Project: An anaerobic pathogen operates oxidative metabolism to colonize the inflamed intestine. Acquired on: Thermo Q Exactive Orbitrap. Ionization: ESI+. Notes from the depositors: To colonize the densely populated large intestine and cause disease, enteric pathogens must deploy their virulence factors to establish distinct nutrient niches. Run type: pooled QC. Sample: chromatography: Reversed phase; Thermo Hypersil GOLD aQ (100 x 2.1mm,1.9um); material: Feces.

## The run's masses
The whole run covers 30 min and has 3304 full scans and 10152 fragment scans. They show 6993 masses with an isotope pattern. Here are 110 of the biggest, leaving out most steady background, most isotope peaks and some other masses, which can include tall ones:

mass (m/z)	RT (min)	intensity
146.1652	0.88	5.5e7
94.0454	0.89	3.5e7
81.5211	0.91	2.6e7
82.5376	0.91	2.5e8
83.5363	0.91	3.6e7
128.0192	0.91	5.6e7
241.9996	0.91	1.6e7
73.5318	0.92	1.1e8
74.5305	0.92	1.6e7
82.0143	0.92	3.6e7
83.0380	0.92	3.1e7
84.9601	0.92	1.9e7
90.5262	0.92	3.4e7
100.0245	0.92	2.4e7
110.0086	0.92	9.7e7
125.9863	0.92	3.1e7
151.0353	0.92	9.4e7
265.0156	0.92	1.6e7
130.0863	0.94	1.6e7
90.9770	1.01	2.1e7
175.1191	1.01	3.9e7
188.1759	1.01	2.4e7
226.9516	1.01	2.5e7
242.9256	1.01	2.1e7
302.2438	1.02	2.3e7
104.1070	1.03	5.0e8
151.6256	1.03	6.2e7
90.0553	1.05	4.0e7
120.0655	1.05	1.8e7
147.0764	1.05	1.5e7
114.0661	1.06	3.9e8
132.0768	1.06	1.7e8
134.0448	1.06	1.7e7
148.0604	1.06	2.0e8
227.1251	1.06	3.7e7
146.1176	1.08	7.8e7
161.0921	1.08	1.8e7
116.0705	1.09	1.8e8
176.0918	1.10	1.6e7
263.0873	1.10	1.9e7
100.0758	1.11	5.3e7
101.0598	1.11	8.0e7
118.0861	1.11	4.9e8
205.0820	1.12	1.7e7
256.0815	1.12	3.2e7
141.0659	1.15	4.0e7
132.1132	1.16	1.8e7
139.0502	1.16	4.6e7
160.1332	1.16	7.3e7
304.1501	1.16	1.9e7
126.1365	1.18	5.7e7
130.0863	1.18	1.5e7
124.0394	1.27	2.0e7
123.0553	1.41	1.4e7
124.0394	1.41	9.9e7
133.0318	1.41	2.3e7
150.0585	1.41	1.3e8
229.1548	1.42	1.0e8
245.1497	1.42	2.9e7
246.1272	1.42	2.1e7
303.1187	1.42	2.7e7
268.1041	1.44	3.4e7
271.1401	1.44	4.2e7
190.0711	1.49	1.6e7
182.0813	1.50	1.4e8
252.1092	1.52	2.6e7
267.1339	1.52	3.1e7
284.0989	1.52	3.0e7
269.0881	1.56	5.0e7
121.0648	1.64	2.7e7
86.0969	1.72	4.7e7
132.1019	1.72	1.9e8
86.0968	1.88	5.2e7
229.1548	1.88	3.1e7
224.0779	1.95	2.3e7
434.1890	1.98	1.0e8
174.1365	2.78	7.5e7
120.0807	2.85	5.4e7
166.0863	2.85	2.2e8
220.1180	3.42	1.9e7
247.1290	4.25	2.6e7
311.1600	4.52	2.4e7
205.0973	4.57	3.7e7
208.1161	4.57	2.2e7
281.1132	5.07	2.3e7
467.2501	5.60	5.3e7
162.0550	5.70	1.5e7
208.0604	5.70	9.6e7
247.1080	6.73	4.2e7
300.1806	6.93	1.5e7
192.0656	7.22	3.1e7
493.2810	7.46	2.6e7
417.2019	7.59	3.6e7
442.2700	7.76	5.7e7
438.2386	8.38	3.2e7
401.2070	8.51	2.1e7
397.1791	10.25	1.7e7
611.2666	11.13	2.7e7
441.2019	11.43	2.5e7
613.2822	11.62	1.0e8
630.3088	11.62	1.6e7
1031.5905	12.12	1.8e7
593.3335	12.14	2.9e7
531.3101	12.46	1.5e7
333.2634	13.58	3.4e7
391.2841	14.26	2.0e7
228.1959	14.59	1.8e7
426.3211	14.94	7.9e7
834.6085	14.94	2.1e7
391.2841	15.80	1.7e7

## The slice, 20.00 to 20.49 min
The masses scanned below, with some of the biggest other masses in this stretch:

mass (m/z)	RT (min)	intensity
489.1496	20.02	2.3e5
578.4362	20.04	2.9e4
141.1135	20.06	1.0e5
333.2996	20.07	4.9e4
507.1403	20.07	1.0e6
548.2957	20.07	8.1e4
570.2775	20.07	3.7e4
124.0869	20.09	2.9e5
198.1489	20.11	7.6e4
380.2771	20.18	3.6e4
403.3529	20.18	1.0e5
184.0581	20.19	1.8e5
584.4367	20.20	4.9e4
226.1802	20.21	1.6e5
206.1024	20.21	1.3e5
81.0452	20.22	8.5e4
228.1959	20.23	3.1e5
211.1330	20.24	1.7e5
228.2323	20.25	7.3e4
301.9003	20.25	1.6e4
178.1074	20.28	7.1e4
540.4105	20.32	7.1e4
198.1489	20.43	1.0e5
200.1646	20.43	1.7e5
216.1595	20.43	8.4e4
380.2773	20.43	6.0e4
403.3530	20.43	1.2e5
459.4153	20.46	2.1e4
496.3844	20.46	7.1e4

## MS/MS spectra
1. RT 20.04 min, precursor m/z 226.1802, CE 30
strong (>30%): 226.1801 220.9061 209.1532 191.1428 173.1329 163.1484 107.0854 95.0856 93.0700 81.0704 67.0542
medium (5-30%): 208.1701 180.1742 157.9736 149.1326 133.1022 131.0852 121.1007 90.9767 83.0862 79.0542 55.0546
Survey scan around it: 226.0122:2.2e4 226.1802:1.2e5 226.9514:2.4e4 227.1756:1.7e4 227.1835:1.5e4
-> The ion is C13H24NO2+. Confidence 0.98.
Fragment ions: 226.1801 precursor; 209.1532 C13H21O2+ loss of NH3; 208.1701 C13H22NO+ loss of H2O; 191.1428 C13H19O+ loss of H2O + NH3; 180.1742 C12H22N+ loss of CH2O2; 173.1329 C13H17+ loss of 2 H2O + NH3; 163.1484 C12H19+ loss of CH5NO2; 149.1326 C11H17+ loss of C2H7NO2; 133.1022 C10H13+; 131.0852 C10H11+; 121.1007 C9H13+; 107.0854 C8H11+; 95.0856 C7H11+; 93.0700 C7H9+; 83.0862 C6H11+; 81.0704 C6H9+; 79.0542 C6H7+; 67.0542 C5H7+; 55.0546 C4H7+

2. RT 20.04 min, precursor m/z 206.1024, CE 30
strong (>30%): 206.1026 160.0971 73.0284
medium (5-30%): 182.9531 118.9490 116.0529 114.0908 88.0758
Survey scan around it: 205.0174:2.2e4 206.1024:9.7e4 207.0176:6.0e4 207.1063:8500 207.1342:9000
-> Likely formula C8H15NO5 ([M+H]+, ion C8H16NO5+). Confidence 0.88. Class: Carboxylic acids and derivatives.
Fragment ions: 206.1026 precursor; 160.0971 C7H14NO3+ loss of CH2O2; 114.0908 C6H12NO+ loss of C2H4O4; 88.0758 C4H10NO+; 73.0284 C3H5O2+
Candidates for C8H15NO5 [M+H]+, with the chance of each: O=COCCN(CCO)CCOC=O (in silico) (12%); something else (88%)

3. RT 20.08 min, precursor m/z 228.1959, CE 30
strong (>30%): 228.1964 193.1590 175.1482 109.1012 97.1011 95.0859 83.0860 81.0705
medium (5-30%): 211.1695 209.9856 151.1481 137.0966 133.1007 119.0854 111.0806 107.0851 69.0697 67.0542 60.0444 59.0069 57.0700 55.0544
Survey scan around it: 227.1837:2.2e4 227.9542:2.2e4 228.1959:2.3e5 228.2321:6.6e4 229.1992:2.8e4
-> The ion is C13H26NO2+. Confidence 1.00.
Fragment ions: 228.1964 precursor; 211.1695 C13H23O2+ loss of NH3; 193.1590 C13H21O+ loss of H2O + NH3; 175.1482 C13H19+ loss of 2 H2O + NH3; 151.1481 C11H19+ loss of C2H7NO2; 133.1007 C10H13+; 119.0854 C9H11+; 111.0806 C7H11O+; 109.1012 C8H13+; 107.0851 C8H11+; 97.1011 C7H13+; 95.0859 C7H11+; 83.0860 C6H11+; 81.0705 C6H9+; 69.0697 C5H9+; 67.0542 C5H7+; 60.0444 C2H6NO+; 57.0700 C4H9+; 55.0544 C4H7+

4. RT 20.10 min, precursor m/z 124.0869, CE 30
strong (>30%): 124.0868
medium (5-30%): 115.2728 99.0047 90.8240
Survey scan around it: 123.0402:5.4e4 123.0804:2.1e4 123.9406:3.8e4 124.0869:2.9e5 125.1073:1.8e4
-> The ion is C6H10N3+. This ion alone may not settle the call.

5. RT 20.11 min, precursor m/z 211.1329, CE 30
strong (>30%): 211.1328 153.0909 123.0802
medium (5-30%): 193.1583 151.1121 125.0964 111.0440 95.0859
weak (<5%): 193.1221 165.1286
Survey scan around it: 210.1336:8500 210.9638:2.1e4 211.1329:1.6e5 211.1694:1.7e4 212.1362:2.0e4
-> The ion is C12H19O3+. Confidence 1.00.
Fragment ions: 211.1328 precursor; 193.1221 C12H17O2+ loss of H2O; 153.0909 C9H13O2+ loss of C3H6O; 151.1121 C10H15O+ loss of C2H4O2; 125.0964 C8H13O+ loss of C4H6O2; 123.0802 C8H11O+ loss of C4H8O2; 111.0440 C6H7O2+; 95.0859 C7H11+

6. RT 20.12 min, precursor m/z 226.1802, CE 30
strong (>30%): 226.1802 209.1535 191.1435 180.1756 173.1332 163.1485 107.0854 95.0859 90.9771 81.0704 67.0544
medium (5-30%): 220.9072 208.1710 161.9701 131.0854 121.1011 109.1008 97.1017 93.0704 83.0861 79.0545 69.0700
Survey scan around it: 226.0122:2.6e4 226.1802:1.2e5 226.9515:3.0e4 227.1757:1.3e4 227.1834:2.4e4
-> The ion is C13H24NO2+. Confidence 0.98.
Fragment ions: 226.1802 precursor; 209.1535 C13H21O2+ loss of NH3; 191.1435 C13H19O+ loss of H2O + NH3; 180.1756 C12H22N+ loss of CH2O2; 173.1332 C13H17+ loss of 2 H2O + NH3; 163.1485 C12H19+ loss of CH5NO2; 131.0854 C10H11+; 121.1011 C9H13+; 109.1008 C8H13+; 107.0854 C8H11+; 97.1017 C7H13+; 95.0859 C7H11+; 93.0704 C7H9+; 83.0861 C6H11+; 81.0704 C6H9+; 79.0545 C6H7+; 69.0700 C5H9+; 67.0544 C5H7+

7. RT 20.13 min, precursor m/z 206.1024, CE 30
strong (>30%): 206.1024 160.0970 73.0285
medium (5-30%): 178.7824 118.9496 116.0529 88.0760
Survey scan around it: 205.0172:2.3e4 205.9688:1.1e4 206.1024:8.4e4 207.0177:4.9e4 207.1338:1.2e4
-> Likely formula C8H15NO5 ([M+H]+, ion C8H16NO5+). Confidence 0.88. Class: Carboxylic acids and derivatives.
Fragment ions: 206.1024 precursor; 160.0970 C7H14NO3+ loss of CH2O2; 88.0760 C4H10NO+; 73.0285 C3H5O2+
Candidates for C8H15NO5 [M+H]+, with the chance of each: O=COCCN(CCO)CCOC=O (in silico) (12%); something else (88%)

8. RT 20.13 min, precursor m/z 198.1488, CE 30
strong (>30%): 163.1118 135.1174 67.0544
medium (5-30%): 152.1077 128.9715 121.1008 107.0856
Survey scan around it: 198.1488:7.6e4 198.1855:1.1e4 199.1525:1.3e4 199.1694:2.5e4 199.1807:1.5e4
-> The ion is C11H20NO2+. Confidence 0.96.
Fragment ions: 163.1118 C11H15O+ loss of H2O + NH3; 152.1077 C9H14NO+ loss of C2H6O; 135.1174 C10H15+ loss of CH5NO2; 121.1008 C9H13+ loss of C2H7NO2; 107.0856 C8H11+ loss of C3H9NO2; 67.0544 C5H7+

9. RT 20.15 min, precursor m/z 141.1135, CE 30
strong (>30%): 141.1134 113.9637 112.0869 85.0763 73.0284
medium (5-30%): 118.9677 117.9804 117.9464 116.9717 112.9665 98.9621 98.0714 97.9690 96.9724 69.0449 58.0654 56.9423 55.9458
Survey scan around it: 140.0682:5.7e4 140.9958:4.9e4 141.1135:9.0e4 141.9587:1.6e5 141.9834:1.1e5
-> The ion is C6H13N4+. Much of the strong signal is not assigned to this ion. The spectrum may be mixed.

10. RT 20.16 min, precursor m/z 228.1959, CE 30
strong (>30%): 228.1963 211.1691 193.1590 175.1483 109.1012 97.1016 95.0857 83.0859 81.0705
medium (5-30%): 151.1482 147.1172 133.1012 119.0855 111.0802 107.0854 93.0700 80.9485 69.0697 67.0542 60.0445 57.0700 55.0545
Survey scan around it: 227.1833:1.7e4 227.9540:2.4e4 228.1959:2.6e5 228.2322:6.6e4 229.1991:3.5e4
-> The ion is C13H26NO2+. Confidence 1.00. Class: Fatty Acyls.
Fragment ions: 228.1963 precursor; 211.1691 C13H23O2+ loss of NH3; 193.1590 C13H21O+ loss of H2O + NH3; 175.1483 C13H19+ loss of 2 H2O + NH3; 151.1482 C11H19+ loss of C2H7NO2; 147.1172 C11H15+; 133.1012 C10H13+; 119.0855 C9H11+; 111.0802 C7H11O+; 109.1012 C8H13+; 107.0854 C8H11+; 97.1016 C7H13+; 95.0857 C7H11+; 93.0700 C7H9+; 83.0859 C6H11+; 81.0705 C6H9+; 69.0697 C5H9+; 67.0542 C5H7+; 60.0445 C2H6NO+; 57.0700 C4H9+; 55.0545 C4H7+

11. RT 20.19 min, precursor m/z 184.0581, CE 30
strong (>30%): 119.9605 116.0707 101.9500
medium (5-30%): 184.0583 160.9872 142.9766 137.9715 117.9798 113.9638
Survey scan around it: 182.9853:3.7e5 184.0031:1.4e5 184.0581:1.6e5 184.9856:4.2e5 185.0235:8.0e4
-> Likely inorganic or metal-containing ion. Confidence 0.80. The spectrum may be mixed.

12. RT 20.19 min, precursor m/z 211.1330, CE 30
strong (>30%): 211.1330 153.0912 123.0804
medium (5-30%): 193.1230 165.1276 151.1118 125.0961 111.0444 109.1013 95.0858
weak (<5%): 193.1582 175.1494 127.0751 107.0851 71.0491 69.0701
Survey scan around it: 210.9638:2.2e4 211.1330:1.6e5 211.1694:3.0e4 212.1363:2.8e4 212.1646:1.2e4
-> The ion is C12H19O3+. Confidence 1.00.
Fragment ions: 211.1330 precursor; 193.1230 C12H17O2+ loss of H2O; 165.1276 C11H17O+ loss of CH2O2; 153.0912 C9H13O2+ loss of C3H6O; 151.1118 C10H15O+ loss of C2H4O2; 127.0751 C7H11O2+ loss of C5H8O; 125.0961 C8H13O+ loss of C4H6O2; 123.0804 C8H11O+ loss of C4H8O2; 111.0444 C6H7O2+; 109.1013 C8H13+; 107.0851 C8H11+; 95.0858 C7H11+; 71.0491 C4H7O+; 69.0701 C5H9+

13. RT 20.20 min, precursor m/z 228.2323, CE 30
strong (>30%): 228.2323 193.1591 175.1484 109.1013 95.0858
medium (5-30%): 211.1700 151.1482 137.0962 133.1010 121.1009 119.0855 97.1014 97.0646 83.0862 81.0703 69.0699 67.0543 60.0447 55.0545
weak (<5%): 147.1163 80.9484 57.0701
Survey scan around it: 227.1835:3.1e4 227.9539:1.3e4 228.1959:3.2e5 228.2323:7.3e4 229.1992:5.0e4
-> Likely formula C14H29NO ([M+H]+, ion C14H30NO+). Confidence 0.95. The spectrum may be mixed.
Fragment ions: 228.2323 precursor; 151.1482 C11H19+; 121.1009 C9H13+; 109.1013 C8H13+; 97.1014 C7H13+; 97.0646 C6H9O+; 95.0858 C7H11+; 83.0862 C6H11+; 81.0703 C6H9+; 69.0699 C5H9+; 67.0543 C5H7+; 60.0447 C2H6NO+; 57.0701 C4H9+; 55.0545 C4H7+
Candidates for C14H29NO [M+H]+, with the chance of each: 2-aminotetradec-3-en-1-ol, CCCCCCCCCCC=CC(N)CO (27%); something else (73%)

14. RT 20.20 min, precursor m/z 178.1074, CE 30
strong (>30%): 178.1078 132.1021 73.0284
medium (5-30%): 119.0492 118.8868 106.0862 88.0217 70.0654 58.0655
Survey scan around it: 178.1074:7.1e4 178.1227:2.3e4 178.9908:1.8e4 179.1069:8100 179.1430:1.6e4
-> The ion is C7H16NO4+. Confidence 1.00.
Fragment ions: 178.1078 precursor; 132.1021 C6H14NO2+ loss of CH2O2; 106.0862 C4H12NO2+ loss of C3H4O2; 73.0284 C3H5O2+; 70.0654 C4H8N+; 58.0655 C3H8N+
Candidates for C7H15NO4 [M+H]+, with the chance of each: 2-[bis(2-hydroxyethyl)amino]ethyl formate, O=COCCN(CCO)CCO (31%); something else (69%)

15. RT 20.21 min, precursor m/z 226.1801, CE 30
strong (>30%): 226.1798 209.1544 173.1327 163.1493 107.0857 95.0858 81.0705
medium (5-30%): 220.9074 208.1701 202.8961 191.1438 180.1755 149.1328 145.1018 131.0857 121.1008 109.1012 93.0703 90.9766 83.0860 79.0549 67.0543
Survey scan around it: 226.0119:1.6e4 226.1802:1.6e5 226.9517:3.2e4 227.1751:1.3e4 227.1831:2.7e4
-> The ion is C13H24NO2+. Confidence 0.98.
Fragment ions: 226.1798 precursor; 209.1544 C13H21O2+ loss of NH3; 208.1701 C13H22NO+ loss of H2O; 191.1438 C13H19O+ loss of H2O + NH3; 180.1755 C12H22N+ loss of CH2O2; 173.1327 C13H17+ loss of 2 H2O + NH3; 149.1328 C11H17+ loss of C2H7NO2; 145.1018 C11H13+; 131.0857 C10H11+; 121.1008 C9H13+; 109.1012 C8H13+; 107.0857 C8H11+; 95.0858 C7H11+; 93.0703 C7H9+; 83.0860 C6H11+; 81.0705 C6H9+; 79.0549 C6H7+; 67.0543 C5H7+

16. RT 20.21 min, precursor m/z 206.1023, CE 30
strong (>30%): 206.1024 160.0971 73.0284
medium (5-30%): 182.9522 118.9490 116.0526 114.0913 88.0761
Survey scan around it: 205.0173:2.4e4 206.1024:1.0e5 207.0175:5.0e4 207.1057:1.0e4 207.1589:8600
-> Likely formula C8H15NO5 ([M+H]+, ion C8H16NO5+). Confidence 0.88. Class: Carboxylic acids and derivatives.
Fragment ions: 206.1024 precursor; 160.0971 C7H14NO3+ loss of CH2O2; 114.0913 C6H12NO+ loss of C2H4O4; 88.0761 C4H10NO+; 73.0284 C3H5O2+
Candidates for C8H15NO5 [M+H]+, with the chance of each: O=COCCN(CCO)CCOC=O (in silico) (12%); something else (88%)

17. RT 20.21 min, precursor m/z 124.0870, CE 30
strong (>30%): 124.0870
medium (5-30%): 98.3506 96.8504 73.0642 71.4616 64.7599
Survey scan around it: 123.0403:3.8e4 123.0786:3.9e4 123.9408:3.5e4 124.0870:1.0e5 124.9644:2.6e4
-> The ion is C6H10N3+. This ion alone may not settle the call.

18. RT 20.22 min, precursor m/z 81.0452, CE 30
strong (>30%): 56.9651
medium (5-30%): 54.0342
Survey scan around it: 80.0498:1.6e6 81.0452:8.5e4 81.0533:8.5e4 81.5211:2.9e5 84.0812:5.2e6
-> By mass alone: 54.0342 C3H4N+. No formula scored well. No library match. The spectrum may be mixed.

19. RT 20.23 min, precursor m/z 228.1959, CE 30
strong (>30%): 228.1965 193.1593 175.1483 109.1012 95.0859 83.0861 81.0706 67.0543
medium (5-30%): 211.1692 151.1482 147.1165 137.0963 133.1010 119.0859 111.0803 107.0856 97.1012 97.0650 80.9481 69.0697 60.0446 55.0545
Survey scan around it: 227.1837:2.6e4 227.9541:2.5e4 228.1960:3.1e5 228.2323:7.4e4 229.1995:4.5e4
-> The ion is C13H26NO2+. Confidence 1.00. Class: Fatty Acyls.
Fragment ions: 228.1965 precursor; 211.1692 C13H23O2+ loss of NH3; 193.1593 C13H21O+ loss of H2O + NH3; 175.1483 C13H19+ loss of 2 H2O + NH3; 151.1482 C11H19+ loss of C2H7NO2; 147.1165 C11H15+; 133.1010 C10H13+; 119.0859 C9H11+; 111.0803 C7H11O+; 109.1012 C8H13+; 107.0856 C8H11+; 97.1012 C7H13+; 97.0650 C6H9O+; 95.0859 C7H11+; 83.0861 C6H11+; 81.0706 C6H9+; 69.0697 C5H9+; 67.0543 C5H7+; 60.0446 C2H6NO+; 55.0545 C4H7+

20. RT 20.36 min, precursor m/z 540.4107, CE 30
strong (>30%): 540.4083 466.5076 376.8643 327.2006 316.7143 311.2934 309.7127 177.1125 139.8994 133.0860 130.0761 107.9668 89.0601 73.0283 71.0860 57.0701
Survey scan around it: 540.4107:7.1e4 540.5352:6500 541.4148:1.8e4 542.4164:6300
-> Tentative composition C27H58NO9+. The call may need more than this one scan. Confidence 0.75.
Fragment ions: 540.4083 precursor; 327.2006 C14H31O8+; 177.1125 C8H17O4+; 133.0860 C6H13O3+; 89.0601 C4H9O2+; 73.0283 C3H5O2+; 71.0860 C5H11+; 57.0701 C4H9+
Candidates for C27H54O9 [M+NH4]+, with the chance of each: CCCCCCCCCCCCCOCCOCCOCCOCCOCCOCCOCC(=O)O (20%); something else (80%)

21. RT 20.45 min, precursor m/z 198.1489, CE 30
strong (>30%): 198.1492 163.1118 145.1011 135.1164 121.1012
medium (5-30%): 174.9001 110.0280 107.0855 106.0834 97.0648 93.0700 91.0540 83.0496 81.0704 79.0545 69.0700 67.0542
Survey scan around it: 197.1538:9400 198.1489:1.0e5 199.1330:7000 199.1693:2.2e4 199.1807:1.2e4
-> The ion is C11H20NO2+. Confidence 1.00.
Fragment ions: 198.1492 precursor; 163.1118 C11H15O+ loss of H2O + NH3; 145.1011 C11H13+ loss of 2 H2O + NH3; 135.1164 C10H15+ loss of CH5NO2; 121.1012 C9H13+ loss of C2H7NO2; 107.0855 C8H11+ loss of C3H9NO2; 97.0648 C6H9O+; 93.0700 C7H9+; 91.0540 C7H7+; 83.0496 C5H7O+; 81.0704 C6H9+; 79.0545 C6H7+; 69.0700 C5H9+; 67.0542 C5H7+

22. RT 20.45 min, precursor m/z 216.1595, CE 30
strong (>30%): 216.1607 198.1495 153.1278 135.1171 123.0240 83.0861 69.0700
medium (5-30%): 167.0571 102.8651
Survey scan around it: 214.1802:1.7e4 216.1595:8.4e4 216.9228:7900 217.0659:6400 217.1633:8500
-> The ion is C11H22NO3+. Confidence 0.99.
Fragment ions: 216.1607 precursor; 198.1495 C11H20NO2+ loss of H2O; 153.1278 C10H17O+ loss of CH5NO2; 135.1171 C10H15+; 83.0861 C6H11+; 69.0700 C5H9+

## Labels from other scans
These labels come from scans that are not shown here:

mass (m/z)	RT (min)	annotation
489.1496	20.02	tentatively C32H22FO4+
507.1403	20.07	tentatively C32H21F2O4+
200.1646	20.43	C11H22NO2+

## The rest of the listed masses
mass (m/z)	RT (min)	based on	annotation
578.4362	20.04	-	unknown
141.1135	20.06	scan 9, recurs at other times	probably C6H13N4+ (the spectrum may be mixed) (perhaps background, or a peak's tail)
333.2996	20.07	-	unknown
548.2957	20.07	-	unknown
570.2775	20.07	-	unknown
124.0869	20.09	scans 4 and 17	probably C6H10N3+
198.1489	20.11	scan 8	C11H20NO2+
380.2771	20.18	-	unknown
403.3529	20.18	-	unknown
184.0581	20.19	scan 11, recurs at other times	probably an inorganic or metal-containing ion (perhaps background, or a peak's tail)
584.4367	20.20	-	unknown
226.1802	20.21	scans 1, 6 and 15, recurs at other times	C13H24NO2+ (perhaps background, or a peak's tail)
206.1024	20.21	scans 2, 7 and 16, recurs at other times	probably C8H15NO5 [M+H]+ (perhaps background, or a peak's tail)
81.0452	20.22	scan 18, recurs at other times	unknown (perhaps background, or a peak's tail)
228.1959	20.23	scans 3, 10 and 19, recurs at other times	C13H26NO2+ (perhaps background, or a peak's tail)
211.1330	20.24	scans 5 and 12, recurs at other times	C12H19O3+ (perhaps background, or a peak's tail)
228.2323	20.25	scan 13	probably C14H29NO [M+H]+ (the spectrum may be mixed)
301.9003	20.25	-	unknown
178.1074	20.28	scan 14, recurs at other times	C7H16NO4+ (perhaps background, or a peak's tail)
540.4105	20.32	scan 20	tentatively C27H58NO9+
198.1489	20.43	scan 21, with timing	C11H20NO2+, probably an in-source fragment of the molecule that gives 216.1595 (C11H22NO3+)
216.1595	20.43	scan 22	C11H22NO3+
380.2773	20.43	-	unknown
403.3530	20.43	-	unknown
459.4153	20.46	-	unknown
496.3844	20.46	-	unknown